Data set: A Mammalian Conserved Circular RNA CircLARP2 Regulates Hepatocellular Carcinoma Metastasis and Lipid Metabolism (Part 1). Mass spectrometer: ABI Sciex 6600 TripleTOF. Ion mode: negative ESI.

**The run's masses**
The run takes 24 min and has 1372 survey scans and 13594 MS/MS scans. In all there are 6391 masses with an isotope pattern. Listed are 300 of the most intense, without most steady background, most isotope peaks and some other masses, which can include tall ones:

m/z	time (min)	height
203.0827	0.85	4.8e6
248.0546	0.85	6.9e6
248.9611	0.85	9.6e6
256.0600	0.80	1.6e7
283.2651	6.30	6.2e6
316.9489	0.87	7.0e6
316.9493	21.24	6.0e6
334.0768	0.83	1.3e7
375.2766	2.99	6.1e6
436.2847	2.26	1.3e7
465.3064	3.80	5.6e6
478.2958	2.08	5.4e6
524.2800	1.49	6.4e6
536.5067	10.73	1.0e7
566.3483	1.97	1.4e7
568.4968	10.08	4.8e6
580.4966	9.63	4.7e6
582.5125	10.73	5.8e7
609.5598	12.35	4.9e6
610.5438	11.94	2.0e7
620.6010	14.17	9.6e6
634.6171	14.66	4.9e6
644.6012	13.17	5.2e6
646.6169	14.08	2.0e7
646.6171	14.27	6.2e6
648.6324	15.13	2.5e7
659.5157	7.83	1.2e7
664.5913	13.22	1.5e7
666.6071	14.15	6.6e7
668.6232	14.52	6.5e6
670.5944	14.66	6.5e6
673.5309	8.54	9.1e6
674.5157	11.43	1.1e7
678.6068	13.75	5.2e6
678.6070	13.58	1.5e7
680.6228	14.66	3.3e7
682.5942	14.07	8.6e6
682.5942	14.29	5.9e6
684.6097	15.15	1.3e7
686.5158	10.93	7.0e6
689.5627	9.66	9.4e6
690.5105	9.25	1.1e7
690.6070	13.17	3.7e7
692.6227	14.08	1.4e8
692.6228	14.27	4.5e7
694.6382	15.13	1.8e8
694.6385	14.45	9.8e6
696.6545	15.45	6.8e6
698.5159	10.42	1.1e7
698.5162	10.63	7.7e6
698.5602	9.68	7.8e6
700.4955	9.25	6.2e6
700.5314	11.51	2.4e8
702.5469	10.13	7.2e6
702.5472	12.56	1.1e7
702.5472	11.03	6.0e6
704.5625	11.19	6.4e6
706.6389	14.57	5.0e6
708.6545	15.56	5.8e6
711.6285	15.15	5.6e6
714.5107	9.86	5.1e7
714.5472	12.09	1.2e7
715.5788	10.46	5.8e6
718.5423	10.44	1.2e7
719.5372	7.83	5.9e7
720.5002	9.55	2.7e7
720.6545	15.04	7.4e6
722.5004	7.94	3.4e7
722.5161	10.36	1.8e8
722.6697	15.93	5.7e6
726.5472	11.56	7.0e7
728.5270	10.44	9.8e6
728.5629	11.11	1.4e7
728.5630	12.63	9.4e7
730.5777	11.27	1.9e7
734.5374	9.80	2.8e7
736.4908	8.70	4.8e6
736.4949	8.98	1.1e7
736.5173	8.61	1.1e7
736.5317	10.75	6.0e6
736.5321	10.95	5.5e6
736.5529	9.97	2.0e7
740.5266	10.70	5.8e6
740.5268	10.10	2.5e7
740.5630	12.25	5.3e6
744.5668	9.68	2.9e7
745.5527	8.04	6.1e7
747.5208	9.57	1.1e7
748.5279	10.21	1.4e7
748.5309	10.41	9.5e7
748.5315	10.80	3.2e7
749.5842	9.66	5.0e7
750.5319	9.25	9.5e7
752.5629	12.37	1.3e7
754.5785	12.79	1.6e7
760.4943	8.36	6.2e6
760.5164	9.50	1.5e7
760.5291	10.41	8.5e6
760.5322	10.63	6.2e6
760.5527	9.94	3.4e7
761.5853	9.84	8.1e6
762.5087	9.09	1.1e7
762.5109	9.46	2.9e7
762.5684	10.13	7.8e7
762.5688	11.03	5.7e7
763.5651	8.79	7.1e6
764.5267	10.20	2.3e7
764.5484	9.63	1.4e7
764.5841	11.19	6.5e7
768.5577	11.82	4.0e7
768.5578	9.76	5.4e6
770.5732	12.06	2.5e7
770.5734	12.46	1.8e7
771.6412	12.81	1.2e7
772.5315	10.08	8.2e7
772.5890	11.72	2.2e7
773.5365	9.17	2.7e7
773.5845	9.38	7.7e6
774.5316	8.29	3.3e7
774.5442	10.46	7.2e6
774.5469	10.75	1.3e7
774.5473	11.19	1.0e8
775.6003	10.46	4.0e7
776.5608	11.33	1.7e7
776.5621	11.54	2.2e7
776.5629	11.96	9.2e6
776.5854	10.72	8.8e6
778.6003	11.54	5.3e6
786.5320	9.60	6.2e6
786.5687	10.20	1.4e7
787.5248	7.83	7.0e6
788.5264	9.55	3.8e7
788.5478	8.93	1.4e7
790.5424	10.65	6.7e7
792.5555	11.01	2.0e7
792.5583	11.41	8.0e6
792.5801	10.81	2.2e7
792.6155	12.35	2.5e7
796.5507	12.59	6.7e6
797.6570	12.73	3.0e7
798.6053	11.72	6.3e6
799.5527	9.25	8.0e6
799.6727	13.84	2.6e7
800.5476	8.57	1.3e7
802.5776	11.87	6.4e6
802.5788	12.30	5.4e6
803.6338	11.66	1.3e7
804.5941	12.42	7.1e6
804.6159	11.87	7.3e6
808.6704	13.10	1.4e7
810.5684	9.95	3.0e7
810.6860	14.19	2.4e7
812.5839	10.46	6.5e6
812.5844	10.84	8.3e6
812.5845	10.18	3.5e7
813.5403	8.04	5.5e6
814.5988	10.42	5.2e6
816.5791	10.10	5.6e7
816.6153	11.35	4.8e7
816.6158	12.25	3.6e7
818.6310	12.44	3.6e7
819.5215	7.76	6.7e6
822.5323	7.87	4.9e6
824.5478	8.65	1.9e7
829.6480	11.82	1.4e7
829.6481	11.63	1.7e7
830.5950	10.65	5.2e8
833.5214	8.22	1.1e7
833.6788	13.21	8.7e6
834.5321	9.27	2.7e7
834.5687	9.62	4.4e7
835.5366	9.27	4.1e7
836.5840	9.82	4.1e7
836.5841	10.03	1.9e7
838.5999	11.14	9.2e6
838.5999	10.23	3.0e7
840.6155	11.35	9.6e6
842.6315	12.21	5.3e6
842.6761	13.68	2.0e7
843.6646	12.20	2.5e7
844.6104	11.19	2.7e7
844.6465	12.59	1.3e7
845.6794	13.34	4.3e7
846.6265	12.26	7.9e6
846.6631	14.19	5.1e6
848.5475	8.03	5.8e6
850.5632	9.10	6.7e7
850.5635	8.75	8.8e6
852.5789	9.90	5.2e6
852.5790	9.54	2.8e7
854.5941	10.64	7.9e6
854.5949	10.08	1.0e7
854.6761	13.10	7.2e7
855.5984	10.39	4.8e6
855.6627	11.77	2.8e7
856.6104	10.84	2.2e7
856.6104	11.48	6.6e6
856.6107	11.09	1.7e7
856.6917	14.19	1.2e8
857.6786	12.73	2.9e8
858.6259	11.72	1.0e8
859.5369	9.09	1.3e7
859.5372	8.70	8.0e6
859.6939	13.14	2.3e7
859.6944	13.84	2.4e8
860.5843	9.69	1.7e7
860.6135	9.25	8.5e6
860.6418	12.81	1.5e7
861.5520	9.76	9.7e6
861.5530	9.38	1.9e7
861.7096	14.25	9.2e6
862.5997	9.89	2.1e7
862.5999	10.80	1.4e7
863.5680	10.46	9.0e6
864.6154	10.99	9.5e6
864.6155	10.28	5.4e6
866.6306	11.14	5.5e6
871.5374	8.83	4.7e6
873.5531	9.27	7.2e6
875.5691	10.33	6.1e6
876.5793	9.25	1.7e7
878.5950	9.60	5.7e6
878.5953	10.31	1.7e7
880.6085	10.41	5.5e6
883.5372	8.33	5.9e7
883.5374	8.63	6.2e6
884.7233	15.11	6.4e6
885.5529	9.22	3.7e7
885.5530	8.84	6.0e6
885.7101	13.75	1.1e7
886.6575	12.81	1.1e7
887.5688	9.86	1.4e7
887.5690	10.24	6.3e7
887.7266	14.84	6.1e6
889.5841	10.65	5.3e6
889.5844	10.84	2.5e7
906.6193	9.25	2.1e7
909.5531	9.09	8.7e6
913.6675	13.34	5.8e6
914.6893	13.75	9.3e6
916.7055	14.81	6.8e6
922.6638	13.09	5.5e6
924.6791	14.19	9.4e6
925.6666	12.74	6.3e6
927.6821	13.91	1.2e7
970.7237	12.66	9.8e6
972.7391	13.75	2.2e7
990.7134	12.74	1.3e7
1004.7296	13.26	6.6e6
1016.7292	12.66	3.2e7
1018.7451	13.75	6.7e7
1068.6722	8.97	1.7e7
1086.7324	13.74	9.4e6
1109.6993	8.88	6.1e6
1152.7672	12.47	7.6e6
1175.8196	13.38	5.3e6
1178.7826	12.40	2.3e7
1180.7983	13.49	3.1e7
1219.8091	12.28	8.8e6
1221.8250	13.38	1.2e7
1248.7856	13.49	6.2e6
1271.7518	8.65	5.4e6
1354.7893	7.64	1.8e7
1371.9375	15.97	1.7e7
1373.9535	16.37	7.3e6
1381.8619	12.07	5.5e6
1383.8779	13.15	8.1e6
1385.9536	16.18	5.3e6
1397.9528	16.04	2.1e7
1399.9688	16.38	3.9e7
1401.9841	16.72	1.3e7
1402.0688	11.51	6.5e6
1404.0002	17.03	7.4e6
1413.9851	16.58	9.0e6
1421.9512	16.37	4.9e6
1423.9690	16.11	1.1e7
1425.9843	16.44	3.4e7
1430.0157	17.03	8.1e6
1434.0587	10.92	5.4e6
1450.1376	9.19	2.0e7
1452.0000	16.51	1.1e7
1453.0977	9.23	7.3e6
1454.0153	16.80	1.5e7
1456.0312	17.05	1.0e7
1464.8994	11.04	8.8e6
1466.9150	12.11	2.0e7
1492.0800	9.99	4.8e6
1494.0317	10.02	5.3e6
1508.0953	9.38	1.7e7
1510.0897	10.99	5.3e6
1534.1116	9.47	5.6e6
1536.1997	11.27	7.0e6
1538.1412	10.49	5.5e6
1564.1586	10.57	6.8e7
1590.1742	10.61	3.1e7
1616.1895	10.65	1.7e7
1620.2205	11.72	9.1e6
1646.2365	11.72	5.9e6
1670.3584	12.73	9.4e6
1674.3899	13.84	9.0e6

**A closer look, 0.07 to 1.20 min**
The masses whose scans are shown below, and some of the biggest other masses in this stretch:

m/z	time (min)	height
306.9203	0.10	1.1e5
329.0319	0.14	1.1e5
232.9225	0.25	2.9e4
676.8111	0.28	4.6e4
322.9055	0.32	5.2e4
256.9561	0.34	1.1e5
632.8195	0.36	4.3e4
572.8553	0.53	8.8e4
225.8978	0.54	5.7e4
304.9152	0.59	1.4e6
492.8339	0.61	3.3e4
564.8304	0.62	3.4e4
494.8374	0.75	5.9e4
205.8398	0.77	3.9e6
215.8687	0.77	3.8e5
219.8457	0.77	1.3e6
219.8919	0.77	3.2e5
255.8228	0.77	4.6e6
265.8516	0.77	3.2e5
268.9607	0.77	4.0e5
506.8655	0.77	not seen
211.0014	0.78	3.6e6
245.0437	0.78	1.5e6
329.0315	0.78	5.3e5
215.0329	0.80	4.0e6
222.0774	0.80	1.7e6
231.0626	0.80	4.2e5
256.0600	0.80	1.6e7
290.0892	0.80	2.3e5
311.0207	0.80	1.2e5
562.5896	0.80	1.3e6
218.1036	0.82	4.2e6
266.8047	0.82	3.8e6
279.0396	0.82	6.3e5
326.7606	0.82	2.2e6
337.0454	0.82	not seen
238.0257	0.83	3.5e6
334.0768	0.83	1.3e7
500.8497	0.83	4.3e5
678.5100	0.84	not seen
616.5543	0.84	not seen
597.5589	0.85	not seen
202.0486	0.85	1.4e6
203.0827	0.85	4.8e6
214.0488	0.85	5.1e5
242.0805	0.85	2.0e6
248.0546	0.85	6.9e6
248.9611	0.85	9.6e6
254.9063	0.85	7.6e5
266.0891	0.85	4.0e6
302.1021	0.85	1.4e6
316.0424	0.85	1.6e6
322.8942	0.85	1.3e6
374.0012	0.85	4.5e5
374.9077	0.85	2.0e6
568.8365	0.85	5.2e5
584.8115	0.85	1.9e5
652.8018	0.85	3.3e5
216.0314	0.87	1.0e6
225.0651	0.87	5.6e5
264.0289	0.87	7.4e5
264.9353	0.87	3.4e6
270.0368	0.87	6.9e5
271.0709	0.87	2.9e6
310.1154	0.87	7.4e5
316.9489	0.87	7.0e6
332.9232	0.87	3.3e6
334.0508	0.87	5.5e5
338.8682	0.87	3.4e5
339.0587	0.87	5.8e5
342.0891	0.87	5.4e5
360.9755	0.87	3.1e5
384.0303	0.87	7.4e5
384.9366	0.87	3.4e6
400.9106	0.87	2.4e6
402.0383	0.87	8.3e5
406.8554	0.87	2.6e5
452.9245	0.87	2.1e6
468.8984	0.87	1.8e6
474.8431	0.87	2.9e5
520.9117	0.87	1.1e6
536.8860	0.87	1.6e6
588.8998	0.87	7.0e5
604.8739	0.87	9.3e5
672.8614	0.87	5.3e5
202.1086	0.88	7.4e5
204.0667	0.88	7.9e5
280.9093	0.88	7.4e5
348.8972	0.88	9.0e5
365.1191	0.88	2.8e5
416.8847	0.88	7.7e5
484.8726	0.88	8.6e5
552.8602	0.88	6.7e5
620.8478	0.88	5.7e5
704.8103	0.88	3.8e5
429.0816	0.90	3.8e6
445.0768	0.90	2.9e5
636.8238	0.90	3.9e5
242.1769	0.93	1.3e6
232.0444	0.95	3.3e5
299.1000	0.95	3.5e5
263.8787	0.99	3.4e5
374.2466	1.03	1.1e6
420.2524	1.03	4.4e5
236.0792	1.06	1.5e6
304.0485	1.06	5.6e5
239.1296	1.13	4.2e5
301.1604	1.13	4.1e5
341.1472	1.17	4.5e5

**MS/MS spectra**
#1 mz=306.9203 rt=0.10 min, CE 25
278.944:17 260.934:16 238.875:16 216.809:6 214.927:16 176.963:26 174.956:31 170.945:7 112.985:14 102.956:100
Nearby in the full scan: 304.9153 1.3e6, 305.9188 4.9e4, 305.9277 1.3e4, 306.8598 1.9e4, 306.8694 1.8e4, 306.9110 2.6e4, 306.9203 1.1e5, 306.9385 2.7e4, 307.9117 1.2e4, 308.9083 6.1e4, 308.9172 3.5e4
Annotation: Likely inorganic or metal-containing ion.

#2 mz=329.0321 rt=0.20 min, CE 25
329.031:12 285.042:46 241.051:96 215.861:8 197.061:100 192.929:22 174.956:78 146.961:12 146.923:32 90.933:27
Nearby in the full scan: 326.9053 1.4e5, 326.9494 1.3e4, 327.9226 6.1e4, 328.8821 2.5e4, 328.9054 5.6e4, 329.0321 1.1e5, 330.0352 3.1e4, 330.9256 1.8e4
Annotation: C16H9O8-; most likely C16H10O8 as [M-H]-. No structure assigned. Likely class: Carboxylic acids and derivatives.
Chance of each structure for C16H10O8 [M-H]-: 4-(3,4-dicarboxyphenyl)phthalic acid, O=C(O)c1ccc(-c2ccc(C(=O)O)c(C(=O)O)c2)cc1C(=O)O: 0.35; 5-(3,5-dicarboxyphenyl)benzene-1,3-dicarboxylic acid, O=C(O)c1cc(C(=O)O)cc(-c2cc(C(=O)O)cc(C(=O)O)c2)c1: 0.17; 4-(2,4-dicarboxyphenyl)benzene-1,3-dicarboxylic acid, O=C(O)c1ccc(-c2ccc(C(=O)O)cc2C(=O)O)c(C(=O)O)c1: 0.04; 3-(3,4-dicarboxyphenyl)phthalic acid, O=C(O)c1ccc(-c2cccc(C(=O)O)c2C(=O)O)cc1C(=O)O: 0.03; 2-(2,5-dicarboxyphenyl)terephthalic acid, O=C(O)c1ccc(C(=O)O)c(-c2cc(C(=O)O)ccc2C(=O)O)c1: 0.03; other: 0.38
Peaks: 197.061 C13H9O2-; 241.051 C14H9O4-; 285.042 C15H9O6-; 329.031 precursor

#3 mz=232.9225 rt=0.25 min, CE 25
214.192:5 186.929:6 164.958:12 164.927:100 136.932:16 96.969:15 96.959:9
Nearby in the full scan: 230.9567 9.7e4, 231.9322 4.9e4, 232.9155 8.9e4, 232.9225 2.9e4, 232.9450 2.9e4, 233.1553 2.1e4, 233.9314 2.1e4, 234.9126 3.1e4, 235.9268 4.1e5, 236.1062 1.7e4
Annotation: Likely inorganic or metal-containing ion. The spectrum may be mixed.

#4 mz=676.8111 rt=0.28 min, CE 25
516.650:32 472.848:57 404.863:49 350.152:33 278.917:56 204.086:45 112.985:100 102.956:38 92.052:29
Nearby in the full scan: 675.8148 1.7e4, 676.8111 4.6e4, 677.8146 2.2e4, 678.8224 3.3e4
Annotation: Likely inorganic or metal-containing ion.

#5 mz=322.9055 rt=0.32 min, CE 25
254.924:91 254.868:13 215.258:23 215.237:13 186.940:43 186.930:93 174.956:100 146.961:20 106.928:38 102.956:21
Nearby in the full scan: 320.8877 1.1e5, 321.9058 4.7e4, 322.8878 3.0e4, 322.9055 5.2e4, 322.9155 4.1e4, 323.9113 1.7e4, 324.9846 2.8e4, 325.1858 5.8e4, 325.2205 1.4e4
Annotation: Likely inorganic or metal-containing ion. The spectrum may be mixed.

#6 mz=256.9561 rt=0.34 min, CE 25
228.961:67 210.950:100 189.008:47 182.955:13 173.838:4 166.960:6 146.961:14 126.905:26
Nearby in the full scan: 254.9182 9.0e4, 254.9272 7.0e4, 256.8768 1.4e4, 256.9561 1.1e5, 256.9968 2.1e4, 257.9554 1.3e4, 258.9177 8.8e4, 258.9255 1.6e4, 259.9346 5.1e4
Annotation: Likely inorganic or metal-containing ion.

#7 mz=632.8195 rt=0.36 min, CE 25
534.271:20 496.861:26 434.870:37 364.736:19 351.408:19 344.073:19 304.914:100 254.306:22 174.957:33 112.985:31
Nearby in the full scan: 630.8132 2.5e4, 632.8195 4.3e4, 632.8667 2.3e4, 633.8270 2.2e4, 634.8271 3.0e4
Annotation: Likely inorganic or metal-containing ion.

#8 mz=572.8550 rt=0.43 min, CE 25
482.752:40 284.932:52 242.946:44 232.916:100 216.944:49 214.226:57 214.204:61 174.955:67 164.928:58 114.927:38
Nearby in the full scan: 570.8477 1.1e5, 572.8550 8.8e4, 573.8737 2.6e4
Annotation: Likely inorganic or metal-containing ion.

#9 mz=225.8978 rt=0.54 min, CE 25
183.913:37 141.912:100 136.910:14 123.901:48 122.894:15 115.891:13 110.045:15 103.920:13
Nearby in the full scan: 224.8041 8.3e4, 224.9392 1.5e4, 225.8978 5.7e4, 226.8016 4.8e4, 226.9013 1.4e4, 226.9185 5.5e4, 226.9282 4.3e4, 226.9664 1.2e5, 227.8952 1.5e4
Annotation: Likely inorganic or metal-containing ion.

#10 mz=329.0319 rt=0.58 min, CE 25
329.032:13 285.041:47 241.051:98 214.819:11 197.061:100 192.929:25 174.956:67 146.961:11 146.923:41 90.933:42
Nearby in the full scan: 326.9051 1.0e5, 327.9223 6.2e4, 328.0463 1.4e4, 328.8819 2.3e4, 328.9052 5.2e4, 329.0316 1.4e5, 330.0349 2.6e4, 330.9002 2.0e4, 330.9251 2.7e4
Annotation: C16H9O8-; most likely C16H10O8 as [M-H]-. No structure assigned.
Chance of each structure for C16H10O8 [M-H]-: 4-(3,4-dicarboxyphenyl)phthalic acid, O=C(O)c1ccc(-c2ccc(C(=O)O)c(C(=O)O)c2)cc1C(=O)O: 0.35; 5-(3,5-dicarboxyphenyl)benzene-1,3-dicarboxylic acid, O=C(O)c1cc(C(=O)O)cc(-c2cc(C(=O)O)cc(C(=O)O)c2)c1: 0.17; 4-(2,4-dicarboxyphenyl)benzene-1,3-dicarboxylic acid, O=C(O)c1ccc(-c2ccc(C(=O)O)cc2C(=O)O)c(C(=O)O)c1: 0.04; 3-(3,4-dicarboxyphenyl)phthalic acid, O=C(O)c1ccc(-c2cccc(C(=O)O)c2C(=O)O)cc1C(=O)O: 0.03; 2-(2,5-dicarboxyphenyl)terephthalic acid, O=C(O)c1ccc(C(=O)O)c(-c2cc(C(=O)O)ccc2C(=O)O)c1: 0.03; other: 0.38
Peaks: 197.061 C13H9O2-; 241.051 C14H9O4-; 285.041 C15H9O6-; 329.032 precursor

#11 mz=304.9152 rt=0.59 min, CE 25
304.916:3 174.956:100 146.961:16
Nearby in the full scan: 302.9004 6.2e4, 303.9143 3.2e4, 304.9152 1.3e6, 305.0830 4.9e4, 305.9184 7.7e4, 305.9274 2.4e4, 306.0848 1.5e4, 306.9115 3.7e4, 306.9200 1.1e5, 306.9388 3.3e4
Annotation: Likely inorganic or metal-containing ion. This scan alone may not settle the call.

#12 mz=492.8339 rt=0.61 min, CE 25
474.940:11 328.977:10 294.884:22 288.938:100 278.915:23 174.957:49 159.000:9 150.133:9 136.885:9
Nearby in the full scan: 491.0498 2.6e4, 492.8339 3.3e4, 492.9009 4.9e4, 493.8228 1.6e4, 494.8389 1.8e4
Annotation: Likely inorganic or metal-containing ion. The spectrum may be mixed.

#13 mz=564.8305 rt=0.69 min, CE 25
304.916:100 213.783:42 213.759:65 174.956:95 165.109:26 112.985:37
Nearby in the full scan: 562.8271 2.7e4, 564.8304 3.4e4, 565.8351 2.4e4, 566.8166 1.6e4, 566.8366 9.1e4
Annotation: Likely inorganic or metal-containing ion.

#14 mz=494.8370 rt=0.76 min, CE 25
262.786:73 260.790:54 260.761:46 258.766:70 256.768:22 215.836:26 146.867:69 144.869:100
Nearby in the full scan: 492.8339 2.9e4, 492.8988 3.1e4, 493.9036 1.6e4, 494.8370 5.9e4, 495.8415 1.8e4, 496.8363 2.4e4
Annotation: Likely inorganic or metal-containing ion.

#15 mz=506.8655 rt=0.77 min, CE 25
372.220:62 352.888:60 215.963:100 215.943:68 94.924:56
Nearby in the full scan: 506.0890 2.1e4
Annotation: Likely inorganic or metal-containing ion.

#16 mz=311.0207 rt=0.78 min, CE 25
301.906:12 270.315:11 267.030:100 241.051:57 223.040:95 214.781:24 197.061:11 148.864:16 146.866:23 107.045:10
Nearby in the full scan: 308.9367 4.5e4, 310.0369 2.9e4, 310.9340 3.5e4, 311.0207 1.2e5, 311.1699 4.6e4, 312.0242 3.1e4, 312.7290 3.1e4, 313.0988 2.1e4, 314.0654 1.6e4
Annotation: C16H7O7-; most likely C16H8O7 as [M-H]-. No structure assigned.

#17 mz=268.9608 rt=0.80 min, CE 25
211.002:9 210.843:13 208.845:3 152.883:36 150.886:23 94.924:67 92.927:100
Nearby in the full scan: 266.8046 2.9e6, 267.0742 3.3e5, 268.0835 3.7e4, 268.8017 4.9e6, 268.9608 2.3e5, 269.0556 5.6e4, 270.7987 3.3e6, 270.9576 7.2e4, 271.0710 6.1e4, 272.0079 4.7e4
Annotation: Likely inorganic or metal-containing ion. The spectrum may be mixed.

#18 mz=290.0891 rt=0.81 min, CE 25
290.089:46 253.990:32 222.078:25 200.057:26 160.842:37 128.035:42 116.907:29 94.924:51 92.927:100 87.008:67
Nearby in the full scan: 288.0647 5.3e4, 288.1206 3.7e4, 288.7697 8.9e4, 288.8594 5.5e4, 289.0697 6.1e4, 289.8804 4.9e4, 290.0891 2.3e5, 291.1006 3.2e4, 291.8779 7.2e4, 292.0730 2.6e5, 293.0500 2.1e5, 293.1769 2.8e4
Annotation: Tentative composition C11H16NO8-. This spectrum alone may not be enough to confirm it. Some main peaks are unassigned, so the spectrum may be mixed.

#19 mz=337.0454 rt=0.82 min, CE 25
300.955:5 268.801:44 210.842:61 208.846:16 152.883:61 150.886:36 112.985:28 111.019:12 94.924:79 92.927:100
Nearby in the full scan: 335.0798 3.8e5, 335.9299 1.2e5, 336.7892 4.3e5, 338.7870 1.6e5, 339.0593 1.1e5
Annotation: Likely inorganic or metal-containing ion.

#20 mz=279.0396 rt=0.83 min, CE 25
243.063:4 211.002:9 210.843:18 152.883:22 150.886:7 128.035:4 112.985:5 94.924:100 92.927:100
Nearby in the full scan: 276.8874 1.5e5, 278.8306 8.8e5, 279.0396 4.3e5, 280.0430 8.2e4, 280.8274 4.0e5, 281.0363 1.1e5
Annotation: Likely inorganic or metal-containing ion. The spectrum may be mixed.

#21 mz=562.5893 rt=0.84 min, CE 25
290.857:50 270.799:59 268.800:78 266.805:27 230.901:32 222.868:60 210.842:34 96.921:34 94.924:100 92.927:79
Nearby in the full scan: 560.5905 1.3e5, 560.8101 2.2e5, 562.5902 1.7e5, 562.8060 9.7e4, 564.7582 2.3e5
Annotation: Likely inorganic or metal-containing ion.

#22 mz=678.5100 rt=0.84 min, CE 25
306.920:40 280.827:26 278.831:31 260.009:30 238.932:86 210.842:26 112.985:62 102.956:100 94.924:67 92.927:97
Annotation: Likely inorganic or metal-containing ion.

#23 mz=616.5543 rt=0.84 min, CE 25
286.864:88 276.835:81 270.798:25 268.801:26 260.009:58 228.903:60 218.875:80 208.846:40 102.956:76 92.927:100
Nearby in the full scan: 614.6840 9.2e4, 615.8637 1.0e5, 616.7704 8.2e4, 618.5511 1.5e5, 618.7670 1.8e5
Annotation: Likely inorganic or metal-containing ion.

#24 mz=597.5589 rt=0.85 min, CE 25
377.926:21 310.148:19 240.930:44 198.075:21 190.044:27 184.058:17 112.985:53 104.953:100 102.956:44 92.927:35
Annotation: Likely inorganic or metal-containing ion.

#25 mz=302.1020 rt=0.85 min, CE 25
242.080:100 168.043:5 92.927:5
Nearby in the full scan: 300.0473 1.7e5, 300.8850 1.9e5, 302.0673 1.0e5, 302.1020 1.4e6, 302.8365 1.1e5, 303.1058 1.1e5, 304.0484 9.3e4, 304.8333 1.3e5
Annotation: Likely Glycero-3-phosphocholine, C[N+](C)(C)CCOP(=O)([O-])OCC(O)CO (C8H20NO6P, [M+HCOO]-).
Chance of each structure for C8H20NO6P [M+HCOO]-: Glycero-3-phosphocholine, C[N+](C)(C)CCOP(=O)([O-])OCC(O)CO: 0.74; other: 0.26
Peaks: 168.043 C4H11NO4P-; 242.080 C7H17NO6P- (piece *[N+](C)(C)CCOP(=O)([O-])OCC(O)CO)

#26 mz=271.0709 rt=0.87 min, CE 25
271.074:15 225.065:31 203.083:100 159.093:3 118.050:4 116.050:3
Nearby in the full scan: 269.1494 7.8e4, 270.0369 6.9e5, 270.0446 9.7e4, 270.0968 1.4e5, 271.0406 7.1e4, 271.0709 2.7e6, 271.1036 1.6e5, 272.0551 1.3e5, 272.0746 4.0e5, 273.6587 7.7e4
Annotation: Ion formula C12H12N2NaO4-; adduct and structure open. Another ion of the same compound would help confirm this.
Peaks: 118.050 C4H8NO3-; 203.083 C11H11N2O2-; 225.065 C11H10N2NaO2-; 271.074 precursor

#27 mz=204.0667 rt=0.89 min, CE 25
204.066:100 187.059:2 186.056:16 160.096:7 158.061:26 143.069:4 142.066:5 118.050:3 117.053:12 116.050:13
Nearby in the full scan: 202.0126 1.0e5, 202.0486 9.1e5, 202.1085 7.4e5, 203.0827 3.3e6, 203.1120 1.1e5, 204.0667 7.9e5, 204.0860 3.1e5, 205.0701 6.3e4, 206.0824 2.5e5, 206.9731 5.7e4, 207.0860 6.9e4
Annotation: Ion formula C11H10NO3-; adduct and structure open. Likely class: Indoles and derivatives.
Peaks: 142.066 C10H8N-; 158.061 C10H8NO-; 186.056 C11H8NO2-; 204.066 precursor

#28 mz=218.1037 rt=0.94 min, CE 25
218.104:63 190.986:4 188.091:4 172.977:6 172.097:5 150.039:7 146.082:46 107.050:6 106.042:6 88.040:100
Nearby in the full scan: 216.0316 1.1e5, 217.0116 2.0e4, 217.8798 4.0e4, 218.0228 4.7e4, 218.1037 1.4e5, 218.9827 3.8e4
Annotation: Likely pantothenic acid, CC(C)(CO)C(O)C(=O)NCCC(=O)O (C9H17NO5, [M-H]-).

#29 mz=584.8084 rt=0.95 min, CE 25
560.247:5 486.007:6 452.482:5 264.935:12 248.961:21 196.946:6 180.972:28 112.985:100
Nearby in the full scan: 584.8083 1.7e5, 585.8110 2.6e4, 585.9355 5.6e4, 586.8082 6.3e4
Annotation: Likely inorganic or metal-containing ion.

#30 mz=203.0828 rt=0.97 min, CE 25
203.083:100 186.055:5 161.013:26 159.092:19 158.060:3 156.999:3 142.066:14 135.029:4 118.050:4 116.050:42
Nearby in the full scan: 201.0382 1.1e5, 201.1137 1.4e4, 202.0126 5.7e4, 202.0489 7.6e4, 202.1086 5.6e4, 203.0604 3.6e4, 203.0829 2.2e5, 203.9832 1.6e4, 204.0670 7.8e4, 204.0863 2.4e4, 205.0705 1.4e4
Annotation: Elutes with scan 26, whose fragments include this mass, so it may be a piece broken off in the ion source. Going by this scan only: Precursor loses NH3 to 186.055, CO2 to 159.092.

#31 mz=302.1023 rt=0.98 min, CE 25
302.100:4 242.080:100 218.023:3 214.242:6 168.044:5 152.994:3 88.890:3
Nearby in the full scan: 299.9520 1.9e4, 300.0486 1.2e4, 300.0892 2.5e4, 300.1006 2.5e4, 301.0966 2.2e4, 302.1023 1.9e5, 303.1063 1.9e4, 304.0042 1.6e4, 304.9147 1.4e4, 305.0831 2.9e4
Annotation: Likely Glycero-3-phosphocholine, C[N+](C)(C)CCOP(=O)([O-])OCC(O)CO (C8H20NO6P, [M+HCOO]-).
Chance of each structure for C8H20NO6P [M+HCOO]-: Glycero-3-phosphocholine, C[N+](C)(C)CCOP(=O)([O-])OCC(O)CO: 0.73; other: 0.27
Peaks: 168.044 C4H11NO4P-; 242.080 C7H17NO6P- (piece *[N+](C)(C)CCOP(=O)([O-])OCC(O)CO); 302.100 precursor

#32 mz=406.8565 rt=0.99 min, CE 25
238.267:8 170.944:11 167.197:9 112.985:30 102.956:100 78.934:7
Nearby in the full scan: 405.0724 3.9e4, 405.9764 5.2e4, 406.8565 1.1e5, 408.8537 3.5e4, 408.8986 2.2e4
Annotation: Likely inorganic or metal-containing ion.

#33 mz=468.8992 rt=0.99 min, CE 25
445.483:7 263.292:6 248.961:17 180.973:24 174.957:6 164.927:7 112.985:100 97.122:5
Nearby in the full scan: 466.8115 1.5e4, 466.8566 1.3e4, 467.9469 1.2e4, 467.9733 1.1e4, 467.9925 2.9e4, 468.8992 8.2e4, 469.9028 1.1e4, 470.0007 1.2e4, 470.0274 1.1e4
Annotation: Reads as salt cluster ion (C7H3O10F6Na3K-).

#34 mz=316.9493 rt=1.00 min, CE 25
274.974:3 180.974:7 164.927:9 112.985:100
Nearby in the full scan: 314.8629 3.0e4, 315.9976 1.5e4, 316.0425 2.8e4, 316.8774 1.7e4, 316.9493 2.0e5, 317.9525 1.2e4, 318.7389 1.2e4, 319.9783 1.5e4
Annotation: Likely inorganic or metal-containing ion.

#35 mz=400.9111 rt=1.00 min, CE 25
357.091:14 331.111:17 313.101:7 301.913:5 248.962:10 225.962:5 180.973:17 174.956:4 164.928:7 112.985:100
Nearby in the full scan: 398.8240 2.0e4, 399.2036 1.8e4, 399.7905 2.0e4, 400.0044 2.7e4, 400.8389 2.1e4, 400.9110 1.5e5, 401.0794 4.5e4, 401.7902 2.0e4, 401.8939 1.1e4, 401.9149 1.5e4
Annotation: Likely inorganic or metal-containing ion.

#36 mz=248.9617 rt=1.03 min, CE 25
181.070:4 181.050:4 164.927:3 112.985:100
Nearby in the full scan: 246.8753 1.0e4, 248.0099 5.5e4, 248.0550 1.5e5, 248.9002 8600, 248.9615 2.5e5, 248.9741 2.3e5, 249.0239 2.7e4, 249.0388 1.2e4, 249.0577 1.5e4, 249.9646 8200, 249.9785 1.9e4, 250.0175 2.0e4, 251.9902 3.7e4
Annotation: Likely inorganic or metal-containing ion. This scan alone may not settle the call. The spectrum may be mixed.

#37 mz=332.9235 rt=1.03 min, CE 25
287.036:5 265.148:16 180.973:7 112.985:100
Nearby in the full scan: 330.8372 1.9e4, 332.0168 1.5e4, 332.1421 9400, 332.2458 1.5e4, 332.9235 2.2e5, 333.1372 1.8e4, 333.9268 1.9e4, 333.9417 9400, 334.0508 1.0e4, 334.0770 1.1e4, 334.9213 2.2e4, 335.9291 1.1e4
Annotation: Likely inorganic or metal-containing ion.

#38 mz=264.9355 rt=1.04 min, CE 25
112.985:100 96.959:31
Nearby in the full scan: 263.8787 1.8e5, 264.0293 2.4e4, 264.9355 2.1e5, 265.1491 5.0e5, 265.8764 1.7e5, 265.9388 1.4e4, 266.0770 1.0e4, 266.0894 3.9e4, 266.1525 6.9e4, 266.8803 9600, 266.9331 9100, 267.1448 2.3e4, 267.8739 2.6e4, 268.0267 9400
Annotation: Reads as salt cluster ion (C4H4O8Na2K-). This scan alone may not settle the call. The spectrum may be mixed.

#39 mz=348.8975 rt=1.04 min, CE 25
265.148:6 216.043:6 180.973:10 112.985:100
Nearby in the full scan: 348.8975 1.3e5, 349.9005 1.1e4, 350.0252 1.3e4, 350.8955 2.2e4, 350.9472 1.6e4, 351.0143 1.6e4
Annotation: Likely inorganic or metal-containing ion.

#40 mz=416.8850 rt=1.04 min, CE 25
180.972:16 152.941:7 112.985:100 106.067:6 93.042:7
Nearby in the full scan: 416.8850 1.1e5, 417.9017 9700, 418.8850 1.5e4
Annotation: Likely inorganic or metal-containing ion.

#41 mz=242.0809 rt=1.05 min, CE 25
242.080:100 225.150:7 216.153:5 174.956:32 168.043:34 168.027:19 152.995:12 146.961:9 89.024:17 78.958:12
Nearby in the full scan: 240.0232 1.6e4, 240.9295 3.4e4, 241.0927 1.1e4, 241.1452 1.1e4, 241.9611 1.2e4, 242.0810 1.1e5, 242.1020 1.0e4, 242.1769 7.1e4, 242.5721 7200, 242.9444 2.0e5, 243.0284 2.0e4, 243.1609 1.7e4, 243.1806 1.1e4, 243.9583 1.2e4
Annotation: Appears at about the same time as scan 25, which has this ion among its fragments, so it may be a piece broken off in the ion source. From this scan alone: Tentative composition C7H17NO6P-. Another ion of the same compound would help confirm this.

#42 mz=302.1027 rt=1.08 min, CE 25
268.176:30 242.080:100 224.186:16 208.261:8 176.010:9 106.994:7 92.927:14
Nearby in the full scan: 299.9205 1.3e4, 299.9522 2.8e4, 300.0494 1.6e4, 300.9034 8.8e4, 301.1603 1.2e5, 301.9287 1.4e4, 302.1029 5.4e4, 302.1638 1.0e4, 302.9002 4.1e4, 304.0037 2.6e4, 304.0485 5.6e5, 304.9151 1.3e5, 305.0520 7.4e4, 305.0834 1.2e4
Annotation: [M+HCOO]- of C8H20NO6P; best candidate, uncertain: Glycero-3-phosphocholine, C[N+](C)(C)CCOP(=O)([O-])OCC(O)CO. This scan alone may not settle the call.
Chance of each structure for C8H20NO6P [M+HCOO]-: Glycero-3-phosphocholine, C[N+](C)(C)CCOP(=O)([O-])OCC(O)CO: 0.67; other: 0.33
Peaks: 242.080 C7H17NO6P-

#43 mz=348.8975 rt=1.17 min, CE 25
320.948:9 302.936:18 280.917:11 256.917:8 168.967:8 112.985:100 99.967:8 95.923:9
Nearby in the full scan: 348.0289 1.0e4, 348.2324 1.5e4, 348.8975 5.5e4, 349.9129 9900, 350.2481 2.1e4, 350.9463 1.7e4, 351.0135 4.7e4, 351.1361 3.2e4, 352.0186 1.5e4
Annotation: Likely inorganic or metal-containing ion.

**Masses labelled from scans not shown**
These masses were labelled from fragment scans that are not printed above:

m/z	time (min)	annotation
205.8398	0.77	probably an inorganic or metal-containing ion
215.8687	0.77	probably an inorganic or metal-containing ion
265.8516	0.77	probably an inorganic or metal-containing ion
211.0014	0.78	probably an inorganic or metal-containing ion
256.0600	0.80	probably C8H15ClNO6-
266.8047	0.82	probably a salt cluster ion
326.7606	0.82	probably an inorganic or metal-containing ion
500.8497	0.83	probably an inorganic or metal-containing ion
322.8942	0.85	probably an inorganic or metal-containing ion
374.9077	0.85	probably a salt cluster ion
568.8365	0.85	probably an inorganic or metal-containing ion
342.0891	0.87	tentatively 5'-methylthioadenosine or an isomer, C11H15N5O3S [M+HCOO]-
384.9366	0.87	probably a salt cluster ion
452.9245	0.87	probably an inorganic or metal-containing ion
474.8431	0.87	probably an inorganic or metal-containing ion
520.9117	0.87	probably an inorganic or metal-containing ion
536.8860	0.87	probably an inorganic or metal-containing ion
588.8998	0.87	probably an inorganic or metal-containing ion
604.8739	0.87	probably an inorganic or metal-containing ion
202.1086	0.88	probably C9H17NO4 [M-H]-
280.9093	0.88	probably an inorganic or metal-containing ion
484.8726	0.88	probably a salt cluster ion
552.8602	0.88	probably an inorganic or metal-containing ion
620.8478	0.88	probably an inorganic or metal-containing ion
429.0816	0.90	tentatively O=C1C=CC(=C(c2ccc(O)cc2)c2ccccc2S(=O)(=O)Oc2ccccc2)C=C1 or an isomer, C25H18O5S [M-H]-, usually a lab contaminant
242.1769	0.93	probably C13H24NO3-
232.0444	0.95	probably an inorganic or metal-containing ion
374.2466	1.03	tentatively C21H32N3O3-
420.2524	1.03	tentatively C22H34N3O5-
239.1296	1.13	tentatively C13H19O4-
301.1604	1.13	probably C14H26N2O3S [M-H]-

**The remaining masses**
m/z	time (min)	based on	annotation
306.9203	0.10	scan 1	probably an inorganic or metal-containing ion
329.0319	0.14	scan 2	probably C16H10O8 [M-H]-
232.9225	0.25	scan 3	probably an inorganic or metal-containing ion
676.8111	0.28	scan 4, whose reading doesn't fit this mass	no label
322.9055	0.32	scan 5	probably an inorganic or metal-containing ion
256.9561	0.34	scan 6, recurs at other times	probably an inorganic or metal-containing ion (perhaps background, or a peak's tail)
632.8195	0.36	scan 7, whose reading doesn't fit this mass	no label
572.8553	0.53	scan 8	probably an inorganic or metal-containing ion
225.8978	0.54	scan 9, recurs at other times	probably an inorganic or metal-containing ion (perhaps background, or a peak's tail)
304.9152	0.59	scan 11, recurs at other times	probably an inorganic or metal-containing ion (perhaps background, or a peak's tail)
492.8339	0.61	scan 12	probably an inorganic or metal-containing ion
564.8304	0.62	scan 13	probably an inorganic or metal-containing ion
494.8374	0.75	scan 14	probably an inorganic or metal-containing ion
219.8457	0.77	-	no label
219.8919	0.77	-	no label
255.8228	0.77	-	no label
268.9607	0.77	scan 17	probably an inorganic or metal-containing ion
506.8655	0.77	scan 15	probably an inorganic or metal-containing ion (not in the survey scan, so doubtful)
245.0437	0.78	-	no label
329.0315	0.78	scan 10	probably C16H10O8 [M-H]-
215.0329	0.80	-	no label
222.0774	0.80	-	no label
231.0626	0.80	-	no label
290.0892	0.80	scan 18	tentatively C11H16NO8- (the spectrum may be mixed)
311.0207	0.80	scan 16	probably C16H8O7 [M-H]-
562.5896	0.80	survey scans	probably an isotope peak of 560.5928
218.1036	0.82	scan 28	likely pantothenic acid, C9H17NO5 [M-H]-
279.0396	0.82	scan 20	probably an inorganic or metal-containing ion
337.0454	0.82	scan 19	probably an inorganic or metal-containing ion (not in the survey scan, so doubtful)
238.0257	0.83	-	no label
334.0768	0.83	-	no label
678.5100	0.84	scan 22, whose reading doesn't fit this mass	no label
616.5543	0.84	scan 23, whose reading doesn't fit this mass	no label
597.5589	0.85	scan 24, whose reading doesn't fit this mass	no label
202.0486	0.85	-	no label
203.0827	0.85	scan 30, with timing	probably an in-source fragment of the molecule that gives 271.0709 (C12H12N2NaO4-)
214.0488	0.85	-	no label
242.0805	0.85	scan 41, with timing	C7H17NO6P-, probably an in-source fragment of the molecule that gives 302.1021 (likely Glycero-3-phosphocholine)
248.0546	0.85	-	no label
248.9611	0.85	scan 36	probably an inorganic or metal-containing ion
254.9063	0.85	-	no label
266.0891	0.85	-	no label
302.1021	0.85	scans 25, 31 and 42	likely Glycero-3-phosphocholine, C8H20NO6P [M+HCOO]-
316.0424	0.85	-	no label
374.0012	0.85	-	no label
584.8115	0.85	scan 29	probably an inorganic or metal-containing ion
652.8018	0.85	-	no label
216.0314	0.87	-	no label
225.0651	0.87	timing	probably an in-source fragment of the molecule that gives 271.0709 (C12H12N2NaO4-)
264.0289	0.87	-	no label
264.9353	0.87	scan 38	probably a salt cluster ion
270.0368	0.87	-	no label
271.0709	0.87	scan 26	probably C12H12N2NaO4-
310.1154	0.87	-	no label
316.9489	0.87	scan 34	probably an inorganic or metal-containing ion
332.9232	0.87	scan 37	probably an inorganic or metal-containing ion
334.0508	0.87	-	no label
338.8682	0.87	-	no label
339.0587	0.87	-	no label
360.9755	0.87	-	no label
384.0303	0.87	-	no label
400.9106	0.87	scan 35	probably an inorganic or metal-containing ion
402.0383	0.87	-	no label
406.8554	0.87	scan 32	probably an inorganic or metal-containing ion
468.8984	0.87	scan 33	probably a salt cluster ion
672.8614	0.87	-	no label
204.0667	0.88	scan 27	C11H10NO3-
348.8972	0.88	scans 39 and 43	probably an inorganic or metal-containing ion
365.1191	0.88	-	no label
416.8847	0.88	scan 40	probably an inorganic or metal-containing ion
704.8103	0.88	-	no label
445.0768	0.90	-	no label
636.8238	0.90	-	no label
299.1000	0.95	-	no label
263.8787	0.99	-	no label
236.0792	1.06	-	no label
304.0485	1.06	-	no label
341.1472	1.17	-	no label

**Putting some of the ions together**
- At 0.85 min, 2 masses probably come from one molecule, likely Glycero-3-phosphocholine (C8H20NO6P): 302.1021 [M+HCOO]- and 242.0805 fragment.